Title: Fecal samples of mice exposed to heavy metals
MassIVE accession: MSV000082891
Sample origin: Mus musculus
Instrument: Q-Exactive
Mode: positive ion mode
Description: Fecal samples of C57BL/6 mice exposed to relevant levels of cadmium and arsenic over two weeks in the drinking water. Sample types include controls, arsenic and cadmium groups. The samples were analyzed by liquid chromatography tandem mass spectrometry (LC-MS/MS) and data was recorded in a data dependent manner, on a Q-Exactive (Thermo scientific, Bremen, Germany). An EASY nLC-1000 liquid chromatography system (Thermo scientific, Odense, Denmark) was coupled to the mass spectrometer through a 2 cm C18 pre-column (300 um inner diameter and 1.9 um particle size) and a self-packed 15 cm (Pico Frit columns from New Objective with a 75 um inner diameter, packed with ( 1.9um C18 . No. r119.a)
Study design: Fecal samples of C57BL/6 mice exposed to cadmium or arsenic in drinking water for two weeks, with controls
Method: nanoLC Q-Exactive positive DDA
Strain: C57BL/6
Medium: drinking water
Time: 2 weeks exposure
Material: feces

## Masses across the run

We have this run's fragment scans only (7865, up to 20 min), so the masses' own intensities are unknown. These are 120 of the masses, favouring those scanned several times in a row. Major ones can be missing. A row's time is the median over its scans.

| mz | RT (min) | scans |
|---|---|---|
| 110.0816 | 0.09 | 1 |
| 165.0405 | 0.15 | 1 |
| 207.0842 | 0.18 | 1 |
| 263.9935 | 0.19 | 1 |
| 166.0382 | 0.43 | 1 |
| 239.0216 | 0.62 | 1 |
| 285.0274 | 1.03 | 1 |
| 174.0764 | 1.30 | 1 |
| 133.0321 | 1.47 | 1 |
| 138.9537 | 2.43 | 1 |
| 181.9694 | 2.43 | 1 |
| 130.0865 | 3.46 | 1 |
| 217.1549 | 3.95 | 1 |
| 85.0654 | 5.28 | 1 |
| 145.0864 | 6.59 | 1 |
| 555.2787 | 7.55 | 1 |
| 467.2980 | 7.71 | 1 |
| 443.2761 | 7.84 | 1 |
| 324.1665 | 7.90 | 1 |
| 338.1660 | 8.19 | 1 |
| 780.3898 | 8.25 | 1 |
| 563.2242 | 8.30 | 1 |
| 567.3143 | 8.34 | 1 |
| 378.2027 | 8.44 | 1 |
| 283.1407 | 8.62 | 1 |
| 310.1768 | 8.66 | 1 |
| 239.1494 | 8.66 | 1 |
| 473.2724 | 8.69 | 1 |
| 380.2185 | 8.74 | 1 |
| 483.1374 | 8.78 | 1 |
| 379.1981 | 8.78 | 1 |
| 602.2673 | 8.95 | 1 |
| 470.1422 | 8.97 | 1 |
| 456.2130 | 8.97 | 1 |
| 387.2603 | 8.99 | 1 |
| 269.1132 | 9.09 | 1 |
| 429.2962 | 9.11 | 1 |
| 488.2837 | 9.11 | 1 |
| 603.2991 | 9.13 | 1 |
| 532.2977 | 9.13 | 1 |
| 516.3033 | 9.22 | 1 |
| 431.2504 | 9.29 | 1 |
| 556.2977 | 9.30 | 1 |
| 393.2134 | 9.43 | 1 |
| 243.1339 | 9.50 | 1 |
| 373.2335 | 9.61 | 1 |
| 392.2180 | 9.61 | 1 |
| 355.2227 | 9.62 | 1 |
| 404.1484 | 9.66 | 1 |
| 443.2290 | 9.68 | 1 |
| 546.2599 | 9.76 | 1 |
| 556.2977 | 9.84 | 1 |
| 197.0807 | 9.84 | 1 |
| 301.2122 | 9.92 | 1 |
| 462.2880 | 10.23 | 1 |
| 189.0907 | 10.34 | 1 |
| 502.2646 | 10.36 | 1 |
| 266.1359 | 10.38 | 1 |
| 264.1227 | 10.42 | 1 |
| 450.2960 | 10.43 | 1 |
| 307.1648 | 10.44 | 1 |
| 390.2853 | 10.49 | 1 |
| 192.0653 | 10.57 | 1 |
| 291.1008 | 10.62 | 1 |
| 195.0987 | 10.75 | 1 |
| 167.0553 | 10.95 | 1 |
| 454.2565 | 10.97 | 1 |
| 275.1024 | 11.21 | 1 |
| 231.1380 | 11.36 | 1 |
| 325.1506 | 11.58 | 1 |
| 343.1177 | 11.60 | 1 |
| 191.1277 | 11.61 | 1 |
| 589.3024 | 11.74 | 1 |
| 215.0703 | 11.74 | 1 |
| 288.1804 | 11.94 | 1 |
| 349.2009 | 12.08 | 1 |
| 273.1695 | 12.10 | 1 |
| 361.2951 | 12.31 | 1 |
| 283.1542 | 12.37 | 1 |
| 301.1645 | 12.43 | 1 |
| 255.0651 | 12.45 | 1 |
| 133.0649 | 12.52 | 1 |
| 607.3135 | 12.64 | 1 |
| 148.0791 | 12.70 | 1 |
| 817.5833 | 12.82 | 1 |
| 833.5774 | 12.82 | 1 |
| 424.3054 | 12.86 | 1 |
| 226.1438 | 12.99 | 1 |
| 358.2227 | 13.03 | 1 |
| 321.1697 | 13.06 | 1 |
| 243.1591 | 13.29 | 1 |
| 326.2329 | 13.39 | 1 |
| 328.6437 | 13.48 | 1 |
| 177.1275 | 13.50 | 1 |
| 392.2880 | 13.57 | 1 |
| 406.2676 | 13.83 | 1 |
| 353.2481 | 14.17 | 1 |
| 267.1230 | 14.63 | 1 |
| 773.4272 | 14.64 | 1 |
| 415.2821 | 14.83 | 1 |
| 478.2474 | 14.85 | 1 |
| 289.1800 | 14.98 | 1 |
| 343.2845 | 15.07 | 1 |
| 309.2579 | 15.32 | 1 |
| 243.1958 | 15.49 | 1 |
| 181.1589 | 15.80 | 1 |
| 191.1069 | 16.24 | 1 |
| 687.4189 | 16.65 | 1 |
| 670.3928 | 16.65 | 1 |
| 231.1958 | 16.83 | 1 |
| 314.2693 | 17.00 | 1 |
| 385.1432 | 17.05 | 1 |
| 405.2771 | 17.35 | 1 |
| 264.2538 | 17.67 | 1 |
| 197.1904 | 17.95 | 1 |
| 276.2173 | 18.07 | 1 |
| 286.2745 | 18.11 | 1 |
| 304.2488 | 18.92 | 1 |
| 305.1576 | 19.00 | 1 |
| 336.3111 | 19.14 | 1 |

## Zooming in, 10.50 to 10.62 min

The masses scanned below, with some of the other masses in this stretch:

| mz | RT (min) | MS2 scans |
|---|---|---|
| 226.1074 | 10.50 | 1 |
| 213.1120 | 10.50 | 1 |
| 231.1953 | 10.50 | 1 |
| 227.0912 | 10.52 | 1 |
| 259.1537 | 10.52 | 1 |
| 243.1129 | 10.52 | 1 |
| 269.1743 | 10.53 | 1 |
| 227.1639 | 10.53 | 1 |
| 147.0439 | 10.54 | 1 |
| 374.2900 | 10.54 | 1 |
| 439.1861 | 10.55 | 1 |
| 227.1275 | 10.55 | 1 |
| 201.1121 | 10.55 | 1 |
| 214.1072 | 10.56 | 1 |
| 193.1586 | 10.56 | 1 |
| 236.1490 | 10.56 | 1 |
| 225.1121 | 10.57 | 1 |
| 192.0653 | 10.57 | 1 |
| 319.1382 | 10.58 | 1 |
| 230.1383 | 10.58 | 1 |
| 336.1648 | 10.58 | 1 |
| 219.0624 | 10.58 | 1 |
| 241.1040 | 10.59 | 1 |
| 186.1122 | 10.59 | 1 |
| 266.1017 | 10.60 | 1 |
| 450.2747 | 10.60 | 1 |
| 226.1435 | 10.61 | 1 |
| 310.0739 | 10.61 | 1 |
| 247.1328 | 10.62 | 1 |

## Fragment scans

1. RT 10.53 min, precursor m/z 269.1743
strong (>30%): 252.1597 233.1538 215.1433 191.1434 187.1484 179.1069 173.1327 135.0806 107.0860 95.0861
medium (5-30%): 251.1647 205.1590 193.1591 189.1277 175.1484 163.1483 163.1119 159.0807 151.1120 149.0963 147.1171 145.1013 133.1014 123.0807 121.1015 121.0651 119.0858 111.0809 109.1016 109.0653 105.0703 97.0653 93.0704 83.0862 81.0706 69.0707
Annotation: Composition C15H25O4+; not identified further.
Fragment ions: 251.1647 = C15H23O3+ (H2O lost); 233.1538 = C15H21O2+ (2 H2O lost); 215.1433 = C15H19O+ (3 H2O lost); 205.1590 = C14H21O+ (CH2O2 + H2O lost); 193.1591 = C13H21O+ (C2H4O3 lost); 191.1434 = C13H19O+ (C2H6O3 lost); 189.1277 = C13H17O+; 187.1484 = C14H19+; 179.1069 = C11H15O2+ (C4H10O2 lost); 175.1484 = C13H19+ (C2H6O4 lost); 173.1327 = C13H17+; 163.1483 = C12H19+; 163.1119 = C11H15O+; 151.1120 = C10H15O+; 149.0963 = C10H13O+; 147.1171 = C11H15+; 145.1013 = C11H13+; 135.0806 = C9H11O+; 133.1014 = C10H13+; 123.0807 = C8H11O+; 121.1015 = C9H13+; 121.0651 = C8H9O+; 119.0858 = C9H11+; 111.0809 = C7H11O+; 109.1016 = C8H13+; 109.0653 = C7H9O+; 107.0860 = C8H11+; 105.0703 = C8H9+; 97.0653 = C6H9O+; 95.0861 = C7H11+; 93.0704 = C7H9+; 83.0862 = C6H11+; 81.0706 = C6H9+; 69.0707 = C5H9+

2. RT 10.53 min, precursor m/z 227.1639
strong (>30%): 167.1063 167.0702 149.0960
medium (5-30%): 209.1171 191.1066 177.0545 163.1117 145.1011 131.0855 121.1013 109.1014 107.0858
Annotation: Ion C13H23O3+, likely [M+H]+ of C13H22O3; structure open. Much of the strong signal is not assigned to this ion.

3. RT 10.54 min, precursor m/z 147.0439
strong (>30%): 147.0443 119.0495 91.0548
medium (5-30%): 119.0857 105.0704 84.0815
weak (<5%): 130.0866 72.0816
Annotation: Neutral losses: CO to 119.0495. By mass alone: 91.0548 C7H7+, 84.0815 C5H10N+.

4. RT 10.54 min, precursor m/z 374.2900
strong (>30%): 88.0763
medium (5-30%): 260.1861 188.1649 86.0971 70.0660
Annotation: Ion C20H40NO5+, likely [M+H]+ of C20H39NO5; structure open. A better scan would help confirm this.
Fragment ions: 260.1861 = C13H26NO4+; 188.1649 = C10H22NO2+; 88.0763 = C4H10NO+; 86.0971 = C5H12N+; 70.0660 = C4H8N+

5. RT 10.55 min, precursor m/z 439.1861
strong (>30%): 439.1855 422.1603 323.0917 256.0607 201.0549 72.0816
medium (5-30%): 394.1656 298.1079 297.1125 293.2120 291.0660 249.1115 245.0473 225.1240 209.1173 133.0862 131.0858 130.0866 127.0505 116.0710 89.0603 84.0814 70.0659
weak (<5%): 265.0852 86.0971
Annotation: Ion C24H27N2O6+, likely [M+H]+ of C24H26N2O6; structure open. A better scan would help confirm this.
Fragment ions: 439.1855 = C24H27N2O6+ (precursor); 422.1603 = C24H24NO6+ (NH3 lost); 394.1656 = C23H24NO5+ (CH3NO lost); 323.0917 = C19H15O5+; 298.1079 = C17H16NO4+; 297.1125 = C18H17O4+; 291.0660 = C18H11O4+; 256.0607 = C14H10NO4+; 225.1240 = C11H17N2O3+; 209.1173 = C12H17O3+; 201.0549 = C12H9O3+; 131.0858 = C10H11+; 130.0866 = C6H12NO2+; 127.0505 = C5H7N2O2+; 116.0710 = C5H10NO2+; 86.0971 = C5H12N+; 84.0814 = C5H10N+; 72.0816 = C4H10N+; 70.0659 = C4H8N+

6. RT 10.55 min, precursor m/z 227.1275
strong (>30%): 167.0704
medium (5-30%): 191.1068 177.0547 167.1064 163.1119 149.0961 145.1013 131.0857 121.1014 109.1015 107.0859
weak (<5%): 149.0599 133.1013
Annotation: Ion C12H19O4+, likely [M+H]+ of C12H18O4; structure open.
Fragment ions: 191.1068 = C12H15O2+ (2 H2O lost); 167.1064 = C10H15O2+ (C2H4O2 lost); 167.0704 = C9H11O3+ (C3H8O lost); 163.1119 = C11H15O+ (CH2O2 + H2O lost); 149.0961 = C10H13O+ (C2H6O3 lost); 149.0599 = C9H9O2+; 145.1013 = C11H13+; 133.1013 = C10H13+ (C2H6O4 lost); 131.0857 = C10H11+; 121.1014 = C9H13+; 109.1015 = C8H13+; 107.0859 = C8H11+

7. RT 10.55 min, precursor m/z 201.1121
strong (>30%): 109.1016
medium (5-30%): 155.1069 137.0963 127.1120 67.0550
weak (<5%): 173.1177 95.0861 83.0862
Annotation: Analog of Azelaic acid (O=C(O)CCCCCCCC(=O)O); mass difference +12.0000, +C. Formula C10H16O4, [M+H]+. The link is tentative.
Fragment ions: 155.1069 = C9H15O2+ (CH2O2 lost); 137.0963 = C9H13O+ (CH2O2 + H2O lost); 109.1016 = C8H13+ (C2H4O4 lost); 95.0861 = C7H11+; 83.0862 = C6H11+; 67.0550 = C5H7+

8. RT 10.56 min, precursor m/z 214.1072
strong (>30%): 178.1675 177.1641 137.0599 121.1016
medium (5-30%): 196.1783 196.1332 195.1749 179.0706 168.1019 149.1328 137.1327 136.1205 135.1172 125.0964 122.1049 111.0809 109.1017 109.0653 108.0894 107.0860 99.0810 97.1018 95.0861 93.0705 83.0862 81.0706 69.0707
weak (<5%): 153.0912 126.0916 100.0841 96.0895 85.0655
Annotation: Ion C10H16NO4+, likely [M+NH4]+ of C10H12O4; structure open. A better scan would help confirm this.
Fragment ions: 179.0706 = C10H11O3+ (H2O + NH3 lost); 168.1019 = C9H14NO2+ (CH2O2 lost); 153.0912 = C9H13O2+ (CH3NO2 lost); 137.0599 = C8H9O2+ (C2H7NO2 lost); 125.0964 = C8H13O+ (C2H3NO3 lost); 121.1016 = C9H13+ (CH3NO4 lost); 111.0809 = C7H11O+; 109.1017 = C8H13+; 109.0653 = C7H9O+; 107.0860 = C8H11+; 99.0810 = C6H11O+; 97.1018 = C7H13+; 95.0861 = C7H11+; 93.0705 = C7H9+; 85.0655 = C5H9O+; 83.0862 = C6H11+; 81.0706 = C6H9+; 69.0707 = C5H9+

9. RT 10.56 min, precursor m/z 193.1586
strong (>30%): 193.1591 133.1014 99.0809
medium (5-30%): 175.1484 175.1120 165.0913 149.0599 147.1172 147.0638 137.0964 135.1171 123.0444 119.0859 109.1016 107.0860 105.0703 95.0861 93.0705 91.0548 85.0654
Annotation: Composition C13H21O+; not identified further.
Fragment ions: 193.1591 = C13H21O+ (precursor); 175.1484 = C13H19+ (H2O lost); 147.1172 = C11H15+ (C2H6O lost); 137.0964 = C9H13O+ (C4H8 lost); 135.1171 = C10H15+ (C3H6O lost); 133.1014 = C10H13+ (C3H8O lost); 119.0859 = C9H11+ (C4H10O lost); 109.1016 = C8H13+ (C5H8O lost); 107.0860 = C8H11+ (C5H10O lost); 105.0703 = C8H9+ (C5H12O lost); 99.0809 = C6H11O+ (C7H10 lost); 95.0861 = C7H11+ (C6H10O lost); 93.0705 = C7H9+; 91.0548 = C7H7+; 85.0654 = C5H9O+

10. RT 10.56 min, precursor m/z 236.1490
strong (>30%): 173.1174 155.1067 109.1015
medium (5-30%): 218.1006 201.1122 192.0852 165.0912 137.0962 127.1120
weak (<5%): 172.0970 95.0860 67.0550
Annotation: [M+NH4]+ of C10H18O5; best candidate, uncertain: 2-Hydroxydecanedioic acid, O=C(O)CCCCCCCC(O)C(=O)O.
Ranked candidates for C10H18O5 [M+NH4]+: 2-Hydroxydecanedioic acid, O=C(O)CCCCCCCC(O)C(=O)O: 52%; none of these: 48%
Fragment ions: 201.1122 = C10H17O4+ (H2O + NH3 lost); 173.1174 = C9H17O3+ (CH5NO2 lost); 172.0970 = C8H14NO3+; 165.0912 = C10H13O2+; 155.1067 = C9H15O2+; 137.0962 = C9H13O+; 127.1120 = C8H15O+; 109.1015 = C8H13+; 95.0860 = C7H11+; 67.0550 = C5H7+

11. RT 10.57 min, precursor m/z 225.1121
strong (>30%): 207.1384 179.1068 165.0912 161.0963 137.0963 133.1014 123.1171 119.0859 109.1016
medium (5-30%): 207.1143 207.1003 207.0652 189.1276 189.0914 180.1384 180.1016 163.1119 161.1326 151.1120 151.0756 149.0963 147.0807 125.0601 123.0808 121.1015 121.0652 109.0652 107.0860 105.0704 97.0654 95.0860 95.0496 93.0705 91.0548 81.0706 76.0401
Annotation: Ion C12H17O4+, likely [M+H]+ of C12H16O4; structure open.
Fragment ions: 189.0914 = C12H13O2+ (2 H2O lost); 179.1068 = C11H15O2+ (CH2O2 lost); 165.0912 = C10H13O2+ (C2H4O2 lost); 163.1119 = C11H15O+ (CH2O3 lost); 161.0963 = C11H13O+ (CH2O2 + H2O lost); 151.1120 = C10H15O+ (C2H2O3 lost); 151.0756 = C9H11O2+ (C3H6O2 lost); 149.0963 = C10H13O+ (C2H4O3 lost); 147.0807 = C10H11O+ (C2H6O3 lost); 137.0963 = C9H13O+ (C3H4O3 lost); 133.1014 = C10H13+ (C2H4O4 lost); 125.0601 = C7H9O2+; 123.1171 = C9H15+; 123.0808 = C8H11O+; 121.1015 = C9H13+; 121.0652 = C8H9O+; 119.0859 = C9H11+; 109.1016 = C8H13+; 109.0652 = C7H9O+; 107.0860 = C8H11+; 105.0704 = C8H9+; 97.0654 = C6H9O+; 95.0860 = C7H11+; 95.0496 = C6H7O+; 93.0705 = C7H9+; 91.0548 = C7H7+; 81.0706 = C6H9+

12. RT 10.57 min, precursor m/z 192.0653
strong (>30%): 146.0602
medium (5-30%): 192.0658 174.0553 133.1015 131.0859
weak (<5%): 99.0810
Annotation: Ion C10H10NO3+, likely [M+H]+ of C10H9NO3; structure open. A better scan would help confirm this.
Ranked candidates for C10H9NO3 [M+H]+: 5-hydroxyindole-3-acetic acid, O=C(O)Cc1c[nH]c2ccc(O)cc12: 39%; (2-oxo-2,3-dihydro-1H-indol-3-yl)acetic acid, O=C(O)CC1C(O)=Nc2ccccc21: 11%; none of these: 50%
Fragment ions: 192.0658 = C10H10NO3+ (precursor); 174.0553 = C10H8NO2+ (H2O lost); 146.0602 = C9H8NO+ (CH2O2 lost)

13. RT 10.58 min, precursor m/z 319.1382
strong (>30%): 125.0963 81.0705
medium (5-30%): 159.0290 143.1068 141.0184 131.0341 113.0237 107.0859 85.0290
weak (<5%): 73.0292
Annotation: Composition C14H23O8+; not identified further.
Fragment ions: 159.0290 = C6H7O5+; 143.1068 = C8H15O2+; 141.0184 = C6H5O4+; 131.0341 = C5H7O4+; 125.0963 = C8H13O+; 113.0237 = C5H5O3+; 107.0859 = C8H11+; 85.0290 = C4H5O2+; 81.0705 = C6H9+; 73.0292 = C3H5O2+

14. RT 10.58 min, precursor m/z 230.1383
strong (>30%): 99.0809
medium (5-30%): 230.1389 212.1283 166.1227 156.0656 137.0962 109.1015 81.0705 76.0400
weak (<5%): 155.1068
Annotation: Composition C11H20NO4+; not identified further. Likely class: Carboxylic acids and derivatives.
Fragment ions: 230.1389 = C11H20NO4+ (precursor); 212.1283 = C11H18NO3+ (H2O lost); 166.1227 = C10H16NO+ (CH2O2 + H2O lost); 156.0656 = C7H10NO3+ (C4H10O lost); 155.1068 = C9H15O2+ (C2H5NO2 lost); 137.0962 = C9H13O+ (C2H7NO3 lost); 109.1015 = C8H13+; 99.0809 = C6H11O+; 81.0705 = C6H9+; 76.0400 = C2H6NO2+

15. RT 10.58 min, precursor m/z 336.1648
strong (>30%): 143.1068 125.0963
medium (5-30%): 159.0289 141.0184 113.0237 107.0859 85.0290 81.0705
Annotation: Ion C14H26NO8+, likely [M+NH4]+ of C14H22O8; structure open.
Fragment ions: 159.0289 = C6H7O5+; 143.1068 = C8H15O2+; 141.0184 = C6H5O4+; 125.0963 = C8H13O+; 113.0237 = C5H5O3+; 107.0859 = C8H11+; 85.0290 = C4H5O2+; 81.0705 = C6H9+

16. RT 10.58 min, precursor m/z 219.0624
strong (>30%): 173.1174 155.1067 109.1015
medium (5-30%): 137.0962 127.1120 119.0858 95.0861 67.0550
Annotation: Elutes with scan 8, and together they fit one molecule, C10H12O4, as [M+NH4]+ there and [M+Na]+ here. From this scan alone: By mass alone: 119.0858 C9H11+, 95.0861 C7H11+, 67.0550 C5H7+.

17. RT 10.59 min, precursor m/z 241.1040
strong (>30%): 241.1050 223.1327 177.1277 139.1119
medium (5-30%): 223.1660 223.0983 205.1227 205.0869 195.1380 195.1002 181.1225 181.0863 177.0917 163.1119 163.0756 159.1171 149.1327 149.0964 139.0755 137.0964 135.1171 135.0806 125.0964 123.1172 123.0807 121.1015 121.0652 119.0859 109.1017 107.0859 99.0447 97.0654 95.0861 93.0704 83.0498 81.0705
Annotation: Elutes with scan 10, and together they fit one molecule, C10H18O5, as [M+NH4]+ there and [M+Na]+ here. That would make the ion C10H18NaO5+.
Fragment ions: 241.1050 = C10H18NaO5+ (precursor); 195.1002 = C9H16NaO3+ (CH2O2 lost); 181.0863 = C10H13O3+; 163.0756 = C10H11O2+; 149.0964 = C10H13O+; 139.1119 = C9H15O+; 139.0755 = C8H11O2+; 137.0964 = C9H13O+; 135.0806 = C9H11O+; 125.0964 = C8H13O+; 123.1172 = C9H15+; 123.0807 = C8H11O+; 121.1015 = C9H13+; 121.0652 = C8H9O+; 119.0859 = C9H11+; 109.1017 = C8H13+; 107.0859 = C8H11+; 99.0447 = C5H7O2+; 97.0654 = C6H9O+; 95.0861 = C7H11+; 93.0704 = C7H9+; 83.0498 = C5H7O+; 81.0705 = C6H9+

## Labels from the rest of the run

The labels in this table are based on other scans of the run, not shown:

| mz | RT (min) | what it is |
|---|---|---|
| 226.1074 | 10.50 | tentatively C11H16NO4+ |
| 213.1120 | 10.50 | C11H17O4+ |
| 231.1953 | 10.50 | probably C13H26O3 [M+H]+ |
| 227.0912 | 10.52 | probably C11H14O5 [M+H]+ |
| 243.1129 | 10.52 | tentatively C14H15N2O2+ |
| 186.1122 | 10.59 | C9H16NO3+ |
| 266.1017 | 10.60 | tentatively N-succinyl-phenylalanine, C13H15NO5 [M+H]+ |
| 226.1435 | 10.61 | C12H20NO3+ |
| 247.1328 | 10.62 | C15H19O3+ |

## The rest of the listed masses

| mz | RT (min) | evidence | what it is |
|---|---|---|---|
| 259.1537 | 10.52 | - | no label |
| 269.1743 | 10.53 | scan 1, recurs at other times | C15H25O4+ (perhaps background, or a peak's tail) |
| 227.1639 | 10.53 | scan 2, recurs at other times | probably C13H22O3 [M+H]+ (the spectrum may be mixed) (perhaps background, or a peak's tail) |
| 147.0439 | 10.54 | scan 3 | no label |
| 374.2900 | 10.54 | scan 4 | probably C20H39NO5 [M+H]+ |
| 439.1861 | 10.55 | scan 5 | probably C24H26N2O6 [M+H]+ |
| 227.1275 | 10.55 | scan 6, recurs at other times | probably C12H18O4 [M+H]+ (perhaps background, or a peak's tail) |
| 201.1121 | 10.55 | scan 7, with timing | probably [M+H-H2O]+ of the molecule that gives 236.1490 (tentatively 2-Hydroxydecanedioic acid) |
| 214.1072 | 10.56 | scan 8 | probably C10H12O4 [M+NH4]+ |
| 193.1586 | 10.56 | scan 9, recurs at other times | C13H21O+ (perhaps background, or a peak's tail) |
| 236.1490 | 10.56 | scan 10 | tentatively 2-Hydroxydecanedioic acid, C10H18O5 [M+NH4]+ |
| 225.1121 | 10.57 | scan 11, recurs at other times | probably C12H16O4 [M+H]+ (perhaps background, or a peak's tail) |
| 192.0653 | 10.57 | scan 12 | probably C10H9NO3 [M+H]+ |
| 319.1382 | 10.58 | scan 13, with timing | probably [M+H]+ of the molecule that gives 336.1648 (C14H22O8) |
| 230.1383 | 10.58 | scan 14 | C11H20NO4+ |
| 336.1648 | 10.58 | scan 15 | probably C14H22O8 [M+NH4]+ |
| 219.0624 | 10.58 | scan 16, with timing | probably [M+Na]+ of the molecule that gives 214.1072 (C10H12O4) |
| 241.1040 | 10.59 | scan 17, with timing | probably [M+Na]+ of the molecule that gives 236.1490 (tentatively 2-Hydroxydecanedioic acid) |
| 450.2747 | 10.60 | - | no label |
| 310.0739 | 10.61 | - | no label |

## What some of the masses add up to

- At 10.56 min, 2 masses probably come from one molecule, C10H12O4: 214.1072 [M+NH4]+ and 219.0624 [M+Na]+.
- At 10.56 min, 3 masses probably come from one molecule, tentatively 2-Hydroxydecanedioic acid (C10H18O5): 236.1490 [M+NH4]+, 241.1040 [M+Na]+ and 201.1121 [M+H-H2O]+.
- At 10.58 min, 2 masses probably come from one molecule, C14H22O8: 336.1648 [M+NH4]+ and 319.1382 [M+H]+.